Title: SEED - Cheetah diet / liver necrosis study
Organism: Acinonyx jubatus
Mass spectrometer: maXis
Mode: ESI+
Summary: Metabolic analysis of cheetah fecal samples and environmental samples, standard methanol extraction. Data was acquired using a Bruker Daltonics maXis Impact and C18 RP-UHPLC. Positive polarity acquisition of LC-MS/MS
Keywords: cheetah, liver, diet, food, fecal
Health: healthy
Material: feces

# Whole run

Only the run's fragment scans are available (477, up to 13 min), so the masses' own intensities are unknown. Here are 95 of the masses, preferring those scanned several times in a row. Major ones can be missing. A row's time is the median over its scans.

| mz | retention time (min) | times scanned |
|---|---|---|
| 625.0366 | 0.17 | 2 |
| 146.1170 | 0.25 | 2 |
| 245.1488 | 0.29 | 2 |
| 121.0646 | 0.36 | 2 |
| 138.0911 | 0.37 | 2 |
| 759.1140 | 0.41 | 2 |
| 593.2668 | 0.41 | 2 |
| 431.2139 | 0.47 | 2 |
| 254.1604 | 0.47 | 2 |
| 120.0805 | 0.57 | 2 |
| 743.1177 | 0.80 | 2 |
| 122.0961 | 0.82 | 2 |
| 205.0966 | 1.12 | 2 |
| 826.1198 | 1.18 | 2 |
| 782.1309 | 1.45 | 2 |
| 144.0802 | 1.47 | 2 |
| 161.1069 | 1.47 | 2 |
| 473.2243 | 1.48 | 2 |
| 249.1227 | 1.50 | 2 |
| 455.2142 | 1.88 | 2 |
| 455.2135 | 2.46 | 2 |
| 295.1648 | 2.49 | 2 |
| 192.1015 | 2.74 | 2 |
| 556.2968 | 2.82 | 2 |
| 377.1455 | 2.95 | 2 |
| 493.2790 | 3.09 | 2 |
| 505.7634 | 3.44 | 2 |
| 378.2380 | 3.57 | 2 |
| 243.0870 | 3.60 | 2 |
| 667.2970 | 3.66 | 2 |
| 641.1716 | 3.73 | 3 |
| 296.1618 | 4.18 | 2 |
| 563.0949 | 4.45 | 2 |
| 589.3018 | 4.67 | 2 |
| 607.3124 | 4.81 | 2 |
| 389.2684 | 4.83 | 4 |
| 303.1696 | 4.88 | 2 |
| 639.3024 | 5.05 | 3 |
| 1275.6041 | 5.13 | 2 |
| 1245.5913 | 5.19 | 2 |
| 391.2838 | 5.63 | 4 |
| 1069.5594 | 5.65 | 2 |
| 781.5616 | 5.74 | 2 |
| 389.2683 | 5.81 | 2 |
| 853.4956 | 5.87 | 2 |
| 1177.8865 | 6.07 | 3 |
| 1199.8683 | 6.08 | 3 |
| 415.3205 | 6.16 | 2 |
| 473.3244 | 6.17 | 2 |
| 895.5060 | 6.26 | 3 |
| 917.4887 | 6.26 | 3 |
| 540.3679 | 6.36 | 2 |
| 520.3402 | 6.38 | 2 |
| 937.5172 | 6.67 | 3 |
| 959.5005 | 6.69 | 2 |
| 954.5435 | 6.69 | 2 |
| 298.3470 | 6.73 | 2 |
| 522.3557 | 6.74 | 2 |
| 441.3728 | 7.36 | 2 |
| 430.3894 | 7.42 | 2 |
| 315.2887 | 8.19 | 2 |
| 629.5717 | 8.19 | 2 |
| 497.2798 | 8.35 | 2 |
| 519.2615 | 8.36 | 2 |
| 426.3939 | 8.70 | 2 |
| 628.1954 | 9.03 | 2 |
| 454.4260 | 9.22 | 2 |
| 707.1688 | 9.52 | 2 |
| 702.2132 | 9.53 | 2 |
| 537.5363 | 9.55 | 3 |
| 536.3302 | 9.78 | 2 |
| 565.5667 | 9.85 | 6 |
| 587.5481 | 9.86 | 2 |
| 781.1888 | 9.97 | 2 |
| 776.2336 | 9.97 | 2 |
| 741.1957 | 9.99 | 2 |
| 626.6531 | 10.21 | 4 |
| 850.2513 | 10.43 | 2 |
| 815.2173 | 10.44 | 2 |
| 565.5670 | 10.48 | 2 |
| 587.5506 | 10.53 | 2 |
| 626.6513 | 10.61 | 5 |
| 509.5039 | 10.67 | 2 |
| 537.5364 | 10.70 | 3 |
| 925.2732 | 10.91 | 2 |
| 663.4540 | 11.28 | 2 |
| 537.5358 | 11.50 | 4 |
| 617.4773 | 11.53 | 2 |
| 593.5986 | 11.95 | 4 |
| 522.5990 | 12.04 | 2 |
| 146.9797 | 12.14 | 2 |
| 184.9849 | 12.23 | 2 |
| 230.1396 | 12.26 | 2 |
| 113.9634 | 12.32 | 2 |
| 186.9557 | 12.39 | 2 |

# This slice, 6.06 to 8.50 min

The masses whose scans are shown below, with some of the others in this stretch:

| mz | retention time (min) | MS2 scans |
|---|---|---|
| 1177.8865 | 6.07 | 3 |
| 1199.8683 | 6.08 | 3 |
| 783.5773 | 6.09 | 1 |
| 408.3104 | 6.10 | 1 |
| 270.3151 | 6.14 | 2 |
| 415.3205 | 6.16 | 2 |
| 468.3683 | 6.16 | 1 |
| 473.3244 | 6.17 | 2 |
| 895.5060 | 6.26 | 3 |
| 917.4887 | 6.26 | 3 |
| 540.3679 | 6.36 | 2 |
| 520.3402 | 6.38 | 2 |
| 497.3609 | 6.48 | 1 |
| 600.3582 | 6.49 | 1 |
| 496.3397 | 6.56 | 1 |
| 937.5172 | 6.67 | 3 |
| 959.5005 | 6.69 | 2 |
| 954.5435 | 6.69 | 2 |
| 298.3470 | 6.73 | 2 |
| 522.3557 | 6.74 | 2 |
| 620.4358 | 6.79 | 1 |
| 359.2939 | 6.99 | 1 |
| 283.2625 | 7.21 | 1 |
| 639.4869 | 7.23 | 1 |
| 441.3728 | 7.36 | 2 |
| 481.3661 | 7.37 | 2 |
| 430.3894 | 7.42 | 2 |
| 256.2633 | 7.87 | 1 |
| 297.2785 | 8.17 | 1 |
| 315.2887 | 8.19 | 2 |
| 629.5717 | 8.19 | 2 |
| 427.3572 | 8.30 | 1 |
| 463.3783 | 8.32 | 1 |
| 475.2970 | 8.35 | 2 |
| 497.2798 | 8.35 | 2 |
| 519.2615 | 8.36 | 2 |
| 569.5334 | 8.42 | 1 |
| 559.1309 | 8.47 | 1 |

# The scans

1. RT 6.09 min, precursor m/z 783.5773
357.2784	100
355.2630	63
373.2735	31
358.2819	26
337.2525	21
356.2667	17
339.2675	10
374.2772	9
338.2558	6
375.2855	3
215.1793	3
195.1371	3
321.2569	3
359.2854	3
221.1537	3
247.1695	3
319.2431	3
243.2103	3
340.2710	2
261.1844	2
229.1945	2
[M+H]+ of C48H78O8; a weak lead is CC(CCC(=O)O)C1CCC2C3C(O)CC4CC(OC(=O)CCC(C)C5CCC6C7C(O)CC8CC(O)CCC8(C)C7CC(O)C56C)CCC4(C)C3CCC12C or something close to it.
Peak assignments:
- 373.2735 C24H37O3+
- 357.2784 C24H37O2+
- 355.2630 C24H35O2+
- 339.2675 C24H35O+
- 337.2525 C24H33O+
Structure candidates for C48H78O8 [M+H]+, most likely first:
- CC(CCC(=O)O)C1CCC2C3C(O)CC4CC(OC(=O)CCC(C)C5CCC6C7C(O)CC8CC(O)CCC8(C)C7CC(O)C56C)CCC4(C)C3CCC12C (38%)
- CC(CCC(=O)OC1CCC2(C)C(C1)CC(O)C1C2CC(O)C2(C)C(C(C)CCC(=O)O)CCC12)C1CCC2C3CCC4CC(O)CCC4(C)C3CC(O)C12C (10%)
- CC(CCC(=O)OC1CCC2(C)C(C1)CC(O)C1C2CC(O)C2(C)C(C(C)CCC(=O)O)CCC12)C1CCC2C3C(O)CC4CC(O)CCC4(C)C3CCC12C (7%)
- other (45%)

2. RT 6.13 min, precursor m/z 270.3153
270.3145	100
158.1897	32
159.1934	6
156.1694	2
[M]+ of C18H40N, probably Dimethyldioctylammonium, CCCCCCCC[N+](C)(C)CCCCCCCC. Class: Organonitrogen compounds.
Peak assignments:
- 270.3145 precursor
- 158.1897 C10H24N+
Structure candidates for C18H40N [M]+, most likely first:
- Dimethyldioctylammonium, CCCCCCCC[N+](C)(C)CCCCCCCC (83%)
- other (17%)

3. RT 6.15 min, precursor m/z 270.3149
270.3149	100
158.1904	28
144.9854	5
Composition C18H40N+; not identified further. Class: Organonitrogen compounds. This scan alone may not settle the call.
Peak assignments:
- 270.3149 precursor
- 158.1904 C10H24N+

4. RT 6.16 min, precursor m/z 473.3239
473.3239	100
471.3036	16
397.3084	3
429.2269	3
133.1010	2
Tentative composition C27H46NaO5+. This scan alone may not settle the call.

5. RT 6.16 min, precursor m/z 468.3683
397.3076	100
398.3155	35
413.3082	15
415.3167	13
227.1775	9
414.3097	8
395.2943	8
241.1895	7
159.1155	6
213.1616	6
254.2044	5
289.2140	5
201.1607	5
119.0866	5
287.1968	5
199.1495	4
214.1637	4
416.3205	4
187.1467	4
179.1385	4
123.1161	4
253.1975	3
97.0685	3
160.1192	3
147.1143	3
[M+NH4]+ of C27H46O5; probably trihydroxycholestanoic acid, CC(CCCC(C)C1CCC2C3C(O)CC4CC(O)CCC4(C)C3CC(O)C12C)C(=O)O or a near isomer. Class: Steroids and steroid derivatives.
Peak assignments:
- 398.3155 C27H42O2+•
- 397.3076 C27H41O2+
- 227.1775 C17H23+
- 159.1155 C12H15+
Structure candidates for C27H46O5 [M+NH4]+, most likely first:
- trihydroxycholestanoic acid, CC(CCCC(C)C1CCC2C3C(O)CC4CC(O)CCC4(C)C3CC(O)C12C)C(=O)O (10%)
- CCCC1C(O)C2C(CC(O)C3(C)C(C(C)CCC(=O)O)CCC23)C2(C)CCC(O)CC12 (6%)
- 1beta,3alpha,7alpha-trihydroxy-5beta-cholestan-26-oic acid, CC(CCCC(C)C1CCC2C3C(O)CC4CC(O)CC(O)C4(C)C3CCC12C)C(=O)O (6%)
- CC(CCCC(C)C1CC(O)C2C3C(O)CC4CC(O)CCC4(C)C3CCC12C)C(=O)O (5%)
- other (73%)

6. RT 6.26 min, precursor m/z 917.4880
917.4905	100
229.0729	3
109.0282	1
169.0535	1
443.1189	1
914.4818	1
Composition C47H74NaO16+; not identified further. This ion alone may not settle the call.

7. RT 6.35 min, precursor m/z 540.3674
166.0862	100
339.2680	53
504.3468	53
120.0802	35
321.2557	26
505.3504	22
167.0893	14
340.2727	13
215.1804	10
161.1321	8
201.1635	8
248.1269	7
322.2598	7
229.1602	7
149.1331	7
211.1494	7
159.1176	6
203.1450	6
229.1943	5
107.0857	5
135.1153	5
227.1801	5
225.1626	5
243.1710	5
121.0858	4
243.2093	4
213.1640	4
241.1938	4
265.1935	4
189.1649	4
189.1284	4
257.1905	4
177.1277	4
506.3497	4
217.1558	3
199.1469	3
[M+H]+ of C33H49NO5, probably Phe-DCA, CC(CCC(=O)NC(Cc1ccccc1)C(=O)O)C1CCC2C3CCC4CC(O)CCC4(C)C3CC(O)C12C.
Peak assignments:
- 504.3468 C33H46NO3+
- 339.2680 C24H35O+
- 321.2557 C24H33+
- 248.1269 C14H18NO3+ (*C(C)CCC(=O)NC(Cc1ccccc1)C(=O)O)
- 243.2093 C18H27+
- 229.1943 C17H25+
- 227.1801 C17H23+
- 225.1626 C17H21+
- 213.1640 C16H21+
- 201.1635 C15H21+
- 166.0862 C9H12NO2+ (*NC(Cc1ccccc1)C(=O)O)
- 161.1321 C12H17+
- 149.1331 C11H17+
- 120.0802 C8H10N+ phenylalanine immonium
- 107.0857 C8H11+
Structure candidates for C33H49NO5 [M+H]+, most likely first:
- Phe-DCA, CC(CCC(=O)NC(Cc1ccccc1)C(=O)O)C1CCC2C3CCC4CC(O)CCC4(C)C3CC(O)C12C (72%)
- Phenylalanine conjugated chenodeoxycholic acid, CC(CCC(=O)NC(Cc1ccccc1)C(=O)O)C1CCC2C3C(O)CC4CC(O)CCC4(C)C3CCC12C (4%)
- other (24%)

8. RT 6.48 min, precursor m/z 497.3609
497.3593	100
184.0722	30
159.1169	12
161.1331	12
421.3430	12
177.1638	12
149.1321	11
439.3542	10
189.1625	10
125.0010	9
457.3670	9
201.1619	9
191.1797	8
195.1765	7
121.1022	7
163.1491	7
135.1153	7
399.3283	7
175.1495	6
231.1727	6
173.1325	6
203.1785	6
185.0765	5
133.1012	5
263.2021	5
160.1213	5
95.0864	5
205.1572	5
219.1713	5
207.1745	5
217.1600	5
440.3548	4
Small ions: 173.1325 C13H17+, 159.1169 C12H15+, 149.1321 C11H17+, 133.1012 C10H13+.

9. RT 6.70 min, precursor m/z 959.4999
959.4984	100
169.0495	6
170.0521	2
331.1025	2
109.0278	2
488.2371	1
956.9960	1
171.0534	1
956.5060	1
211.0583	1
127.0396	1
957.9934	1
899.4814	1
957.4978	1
Ion C49H76NaO17+, likely [M+Na]+ of C49H76O17; structure open. This ion alone may not settle the call.
Peak assignments:
- 959.4984 precursor
- 899.4814 C49H71O15+
- 331.1025 C14H19O9+
- 169.0495 C8H9O4+
- 127.0396 C6H7O3+
- 109.0278 C6H5O2+

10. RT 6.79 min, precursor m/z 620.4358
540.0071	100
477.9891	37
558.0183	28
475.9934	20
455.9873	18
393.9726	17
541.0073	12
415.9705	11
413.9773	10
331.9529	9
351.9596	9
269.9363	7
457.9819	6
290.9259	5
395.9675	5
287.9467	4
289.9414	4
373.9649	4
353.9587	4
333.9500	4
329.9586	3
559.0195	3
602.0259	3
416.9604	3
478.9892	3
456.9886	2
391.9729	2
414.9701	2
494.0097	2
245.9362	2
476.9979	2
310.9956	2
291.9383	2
Tentative composition C32H62NO10+. This spectrum alone may not be enough to confirm it. Some main peaks are unassigned, so the spectrum may be mixed.

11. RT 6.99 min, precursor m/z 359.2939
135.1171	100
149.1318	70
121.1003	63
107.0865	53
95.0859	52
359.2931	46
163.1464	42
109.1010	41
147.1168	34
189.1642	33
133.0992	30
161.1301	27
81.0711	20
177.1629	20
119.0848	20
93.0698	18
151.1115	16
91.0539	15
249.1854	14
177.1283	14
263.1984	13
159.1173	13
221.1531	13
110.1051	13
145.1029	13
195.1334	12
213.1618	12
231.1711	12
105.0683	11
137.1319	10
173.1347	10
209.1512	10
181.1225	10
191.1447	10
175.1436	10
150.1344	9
Tentatively Lithocholic acid, CC(CCC(=O)O)C1CCC2C3CCC4CC(O)CCC4(C)C3CCC12C (C24H40O3, [M+H-H2O]+). Class: Steroids and steroid derivatives.
Peak assignments:
- 359.2931 precursor
- 263.1984 C17H27O2+
- 249.1854 C16H25O2+
- 221.1531 C14H21O2+
- 189.1642 C14H21+
- 181.1225 C11H17O2+
- 177.1629 C13H21+
- 159.1173 C12H15+
- 151.1115 C10H15O+
- 149.1318 C11H17+
- 147.1168 C11H15+
- 137.1319 C10H17+
- 135.1171 C10H15+
- 121.1003 C9H13+
- 119.0848 C9H11+
- 109.1010 C8H13+
- 95.0859 C7H11+
- 93.0698 C7H9+
- 91.0539 C7H7+
Structure candidates for C24H40O3 [M+H-H2O]+, most likely first:
- Lithocholic acid, CC(CCC(=O)O)C1CCC2C3CCC4CC(O)CCC4(C)C3CCC12C (60%)
- CC(CCC(=O)O)C1CCC2C3CCC4CCCC(O)C4(C)C3CCC12C (4%)
- 7alpha-Hydroxy-5beta-cholan-24-oic Acid, CC(CCC(=O)O)C1CCC2C3C(O)CC4CCCCC4(C)C3CCC12C (3%)
- other (33%)

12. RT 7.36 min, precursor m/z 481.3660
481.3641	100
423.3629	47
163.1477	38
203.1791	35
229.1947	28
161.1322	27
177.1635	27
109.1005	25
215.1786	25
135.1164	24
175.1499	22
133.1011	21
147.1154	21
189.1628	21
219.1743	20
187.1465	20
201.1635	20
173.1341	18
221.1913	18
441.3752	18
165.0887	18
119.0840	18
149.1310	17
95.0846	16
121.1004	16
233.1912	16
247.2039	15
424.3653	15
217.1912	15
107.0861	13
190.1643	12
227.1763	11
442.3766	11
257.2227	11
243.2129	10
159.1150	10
Ion C30H50NaO3+, likely [M+Na]+ of C30H50O3; structure open.
Peak assignments:
- 481.3641 precursor
- 423.3629 C30H47O+
- 229.1947 C17H25+
- 219.1743 C15H23O+
- 215.1786 C16H23+
- 203.1791 C15H23+
- 201.1635 C15H21+
- 189.1628 C14H21+
- 187.1465 C14H19+
- 177.1635 C13H21+
- 165.0887 C8H14NaO2+
- 163.1477 C12H19+
- 161.1322 C12H17+
- 135.1164 C10H15+
- 133.1011 C10H13+
- 121.1004 C9H13+
- 109.1005 C8H13+
- 107.0861 C8H11+
- 95.0846 C7H11+

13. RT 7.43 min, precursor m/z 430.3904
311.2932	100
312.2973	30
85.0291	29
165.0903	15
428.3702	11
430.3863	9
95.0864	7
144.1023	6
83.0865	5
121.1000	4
Tentative composition C25H52NO4+.
Peak assignments:
- 430.3863 precursor
- 311.2932 C20H39O2+
- 165.0903 C10H13O2+
- 144.1023 C7H14NO2+
- 121.1000 C9H13+
- 85.0291 C4H5O2+
Structure candidates for C25H52NO4 [M]+, most likely first:
- bis(2-hydroxyethyl)-methyl-(2-octadecanoyloxyethyl)azanium, CCCCCCCCCCCCCCCCCC(=O)OCC[N+](C)(CCO)CCO (45%)
- other (55%)

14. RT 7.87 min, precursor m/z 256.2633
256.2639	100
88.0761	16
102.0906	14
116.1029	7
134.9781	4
[M+H]+ of C16H33NO; a weak lead is Palmitamide, CCCCCCCCCCCCCCCC(N)=O or something close to it.
Peak assignments:
- 256.2639 precursor
- 102.0906 C5H12NO+
- 88.0761 C4H10NO+
Structure candidates for C16H33NO [M+H]+, most likely first:
- Palmitamide, CCCCCCCCCCCCCCCC(N)=O (38%)
- other (62%)

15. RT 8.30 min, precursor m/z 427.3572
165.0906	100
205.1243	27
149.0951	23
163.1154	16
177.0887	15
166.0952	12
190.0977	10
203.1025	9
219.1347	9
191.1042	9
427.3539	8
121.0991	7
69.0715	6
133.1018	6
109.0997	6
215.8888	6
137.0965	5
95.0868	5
Ion C29H47O2+, likely [M+H]+ of C29H46O2; structure open. This scan alone may not settle the call.
Peak assignments:
- 427.3539 precursor
- 165.0906 C10H13O2+
- 149.0951 C10H13O+
- 137.0965 C9H13O+
- 133.1018 C10H13+

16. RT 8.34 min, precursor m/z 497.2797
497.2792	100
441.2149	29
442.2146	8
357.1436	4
Tentatively bis(2,4-ditert-butylphenyl) hydrogen phosphate, CC(C)(C)c1ccc(OP(=O)(O)Oc2ccc(C(C)(C)C)cc2C(C)(C)C)c(C(C)(C)C)c1 (C28H43O4P, [M+Na]+). Class: Organic phosphoric acids and derivatives. This ion alone may not settle the call.
Peak assignments:
- 497.2792 precursor
- 441.2149 C24H35NaO4P+

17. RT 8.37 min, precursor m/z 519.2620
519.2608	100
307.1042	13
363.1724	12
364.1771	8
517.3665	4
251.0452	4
Comes out with scan 16, and the two masses fit one molecule, C28H43O4P, as [M+Na]+ there and [M+2Na-H]+ here. From this scan alone: Tentative composition C32H36N2NaO3+. This ion alone may not settle the call.
Peak assignments:
- 519.2608 precursor
- 307.1042 C16H16N2NaO3+

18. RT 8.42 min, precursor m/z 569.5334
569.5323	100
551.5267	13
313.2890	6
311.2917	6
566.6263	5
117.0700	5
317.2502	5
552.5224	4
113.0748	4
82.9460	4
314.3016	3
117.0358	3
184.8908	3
Likely inorganic or metal-containing ion.

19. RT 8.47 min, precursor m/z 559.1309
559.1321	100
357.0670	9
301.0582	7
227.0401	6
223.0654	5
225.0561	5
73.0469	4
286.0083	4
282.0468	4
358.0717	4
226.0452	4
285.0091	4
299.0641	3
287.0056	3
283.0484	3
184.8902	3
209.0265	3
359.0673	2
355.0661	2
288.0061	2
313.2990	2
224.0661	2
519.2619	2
Likely siloxane background ion. This scan alone may not settle the call.

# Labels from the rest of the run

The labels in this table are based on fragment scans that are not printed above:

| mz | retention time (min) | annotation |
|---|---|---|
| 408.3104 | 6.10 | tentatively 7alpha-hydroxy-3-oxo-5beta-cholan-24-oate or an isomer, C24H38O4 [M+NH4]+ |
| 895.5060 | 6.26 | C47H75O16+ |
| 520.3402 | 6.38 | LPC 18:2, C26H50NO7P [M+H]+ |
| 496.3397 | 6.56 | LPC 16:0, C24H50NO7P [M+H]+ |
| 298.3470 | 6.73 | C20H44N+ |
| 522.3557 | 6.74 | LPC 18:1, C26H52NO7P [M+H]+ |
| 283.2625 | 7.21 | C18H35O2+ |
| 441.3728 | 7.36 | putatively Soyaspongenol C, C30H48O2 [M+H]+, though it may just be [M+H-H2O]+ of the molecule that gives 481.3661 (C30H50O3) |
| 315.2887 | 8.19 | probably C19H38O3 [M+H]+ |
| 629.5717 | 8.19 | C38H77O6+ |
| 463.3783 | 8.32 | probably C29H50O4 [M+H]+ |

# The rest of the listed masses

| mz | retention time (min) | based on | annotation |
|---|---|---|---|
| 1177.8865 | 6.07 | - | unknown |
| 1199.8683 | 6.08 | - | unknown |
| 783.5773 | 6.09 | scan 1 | tentatively CC(CCC(=O)O)C1CCC2C3C(O)CC4CC(OC(=O)CCC(C)C5CCC6C7C(O)CC8CC(O)CCC8(C)C7CC(O)C56C)CCC4(C)C3CCC12C or an isomer, C48H78O8 [M+H]+ |
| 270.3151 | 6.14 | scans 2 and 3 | likely Dimethyldioctylammonium, C18H40N [M]+, usually a lab contaminant |
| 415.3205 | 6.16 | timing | probably [M+H-2H2O]+ of the molecule that gives 468.3683 (likely trihydroxycholestanoic acid or an isomer) |
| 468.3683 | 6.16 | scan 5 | likely trihydroxycholestanoic acid or an isomer, C27H46O5 [M+NH4]+ |
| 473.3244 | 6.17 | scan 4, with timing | probably [M+Na]+ of the molecule that gives 468.3683 (likely trihydroxycholestanoic acid or an isomer) |
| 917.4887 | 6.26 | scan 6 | probably C47H74NaO16+ |
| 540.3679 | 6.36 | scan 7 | likely Phe-DCA, C33H49NO5 [M+H]+ |
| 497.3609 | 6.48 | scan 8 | unknown |
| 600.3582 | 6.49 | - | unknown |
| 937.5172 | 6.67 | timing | probably [M+H]+ of the molecule that gives 959.5005 (C49H76O17) |
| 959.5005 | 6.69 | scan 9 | probably C49H76O17 [M+Na]+ |
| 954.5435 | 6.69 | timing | probably [M+NH4]+ of the molecule that gives 959.5005 (C49H76O17) |
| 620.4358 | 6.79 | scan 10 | tentatively C32H62NO10+ (the spectrum may be mixed) |
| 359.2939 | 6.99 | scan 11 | tentatively Lithocholic acid, C24H40O3 [M+H-H2O]+ |
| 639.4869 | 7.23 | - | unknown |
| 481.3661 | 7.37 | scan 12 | probably C30H50O3 [M+Na]+ |
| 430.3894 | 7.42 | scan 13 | tentatively C25H52NO4+ |
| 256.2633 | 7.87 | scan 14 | tentatively Palmitamide or an isomer, C16H33NO [M+H]+, usually a lab contaminant |
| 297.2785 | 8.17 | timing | probably [M+H-H2O]+ of the molecule that gives 315.2887 (C19H38O3) |
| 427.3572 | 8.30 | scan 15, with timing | probably [M+H-2H2O]+ of the molecule that gives 463.3783 (C29H50O4) |
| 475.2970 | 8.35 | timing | probably [M+H]+ of the molecule that gives 497.2798 (C28H43O4P), usually a lab contaminant |
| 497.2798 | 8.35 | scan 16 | tentatively bis(2,4-ditert-butylphenyl) hydrogen phosphate, C28H43O4P [M+Na]+, usually a lab contaminant |
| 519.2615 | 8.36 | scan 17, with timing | tentatively C32H36N2NaO3+, though it may just be [M+2Na-H]+ of the molecule that gives 497.2798 (C28H43O4P), usually a lab contaminant |
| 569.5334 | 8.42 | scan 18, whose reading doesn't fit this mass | unknown |
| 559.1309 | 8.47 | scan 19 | probably a siloxane background ion |

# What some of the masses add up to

- At 6.16 min, 3 masses probably come from one molecule, likely trihydroxycholestanoic acid or an isomer (C27H46O5): 468.3683 [M+NH4]+, 473.3244 [M+Na]+ and 415.3205 [M+H-2H2O]+.
- At 6.69 min, 3 masses probably come from one molecule, C49H76O17: 959.5005 [M+Na]+, 937.5172 [M+H]+ and 954.5435 [M+NH4]+.
- At 8.19 min, 2 masses probably come from one molecule, C19H38O3: 315.2887 [M+H]+ and 297.2785 [M+H-H2O]+.
- At 8.32 min, 2 masses probably come from one molecule, C29H50O4: 463.3783 [M+H]+ and 427.3572 [M+H-2H2O]+.
- At 8.35 min, 2 masses probably come from one molecule, tentatively bis(2,4-ditert-butylphenyl) hydrogen phosphate (C28H43O4P), usually a lab contaminant: 497.2798 [M+Na]+ and 475.2970 [M+H]+.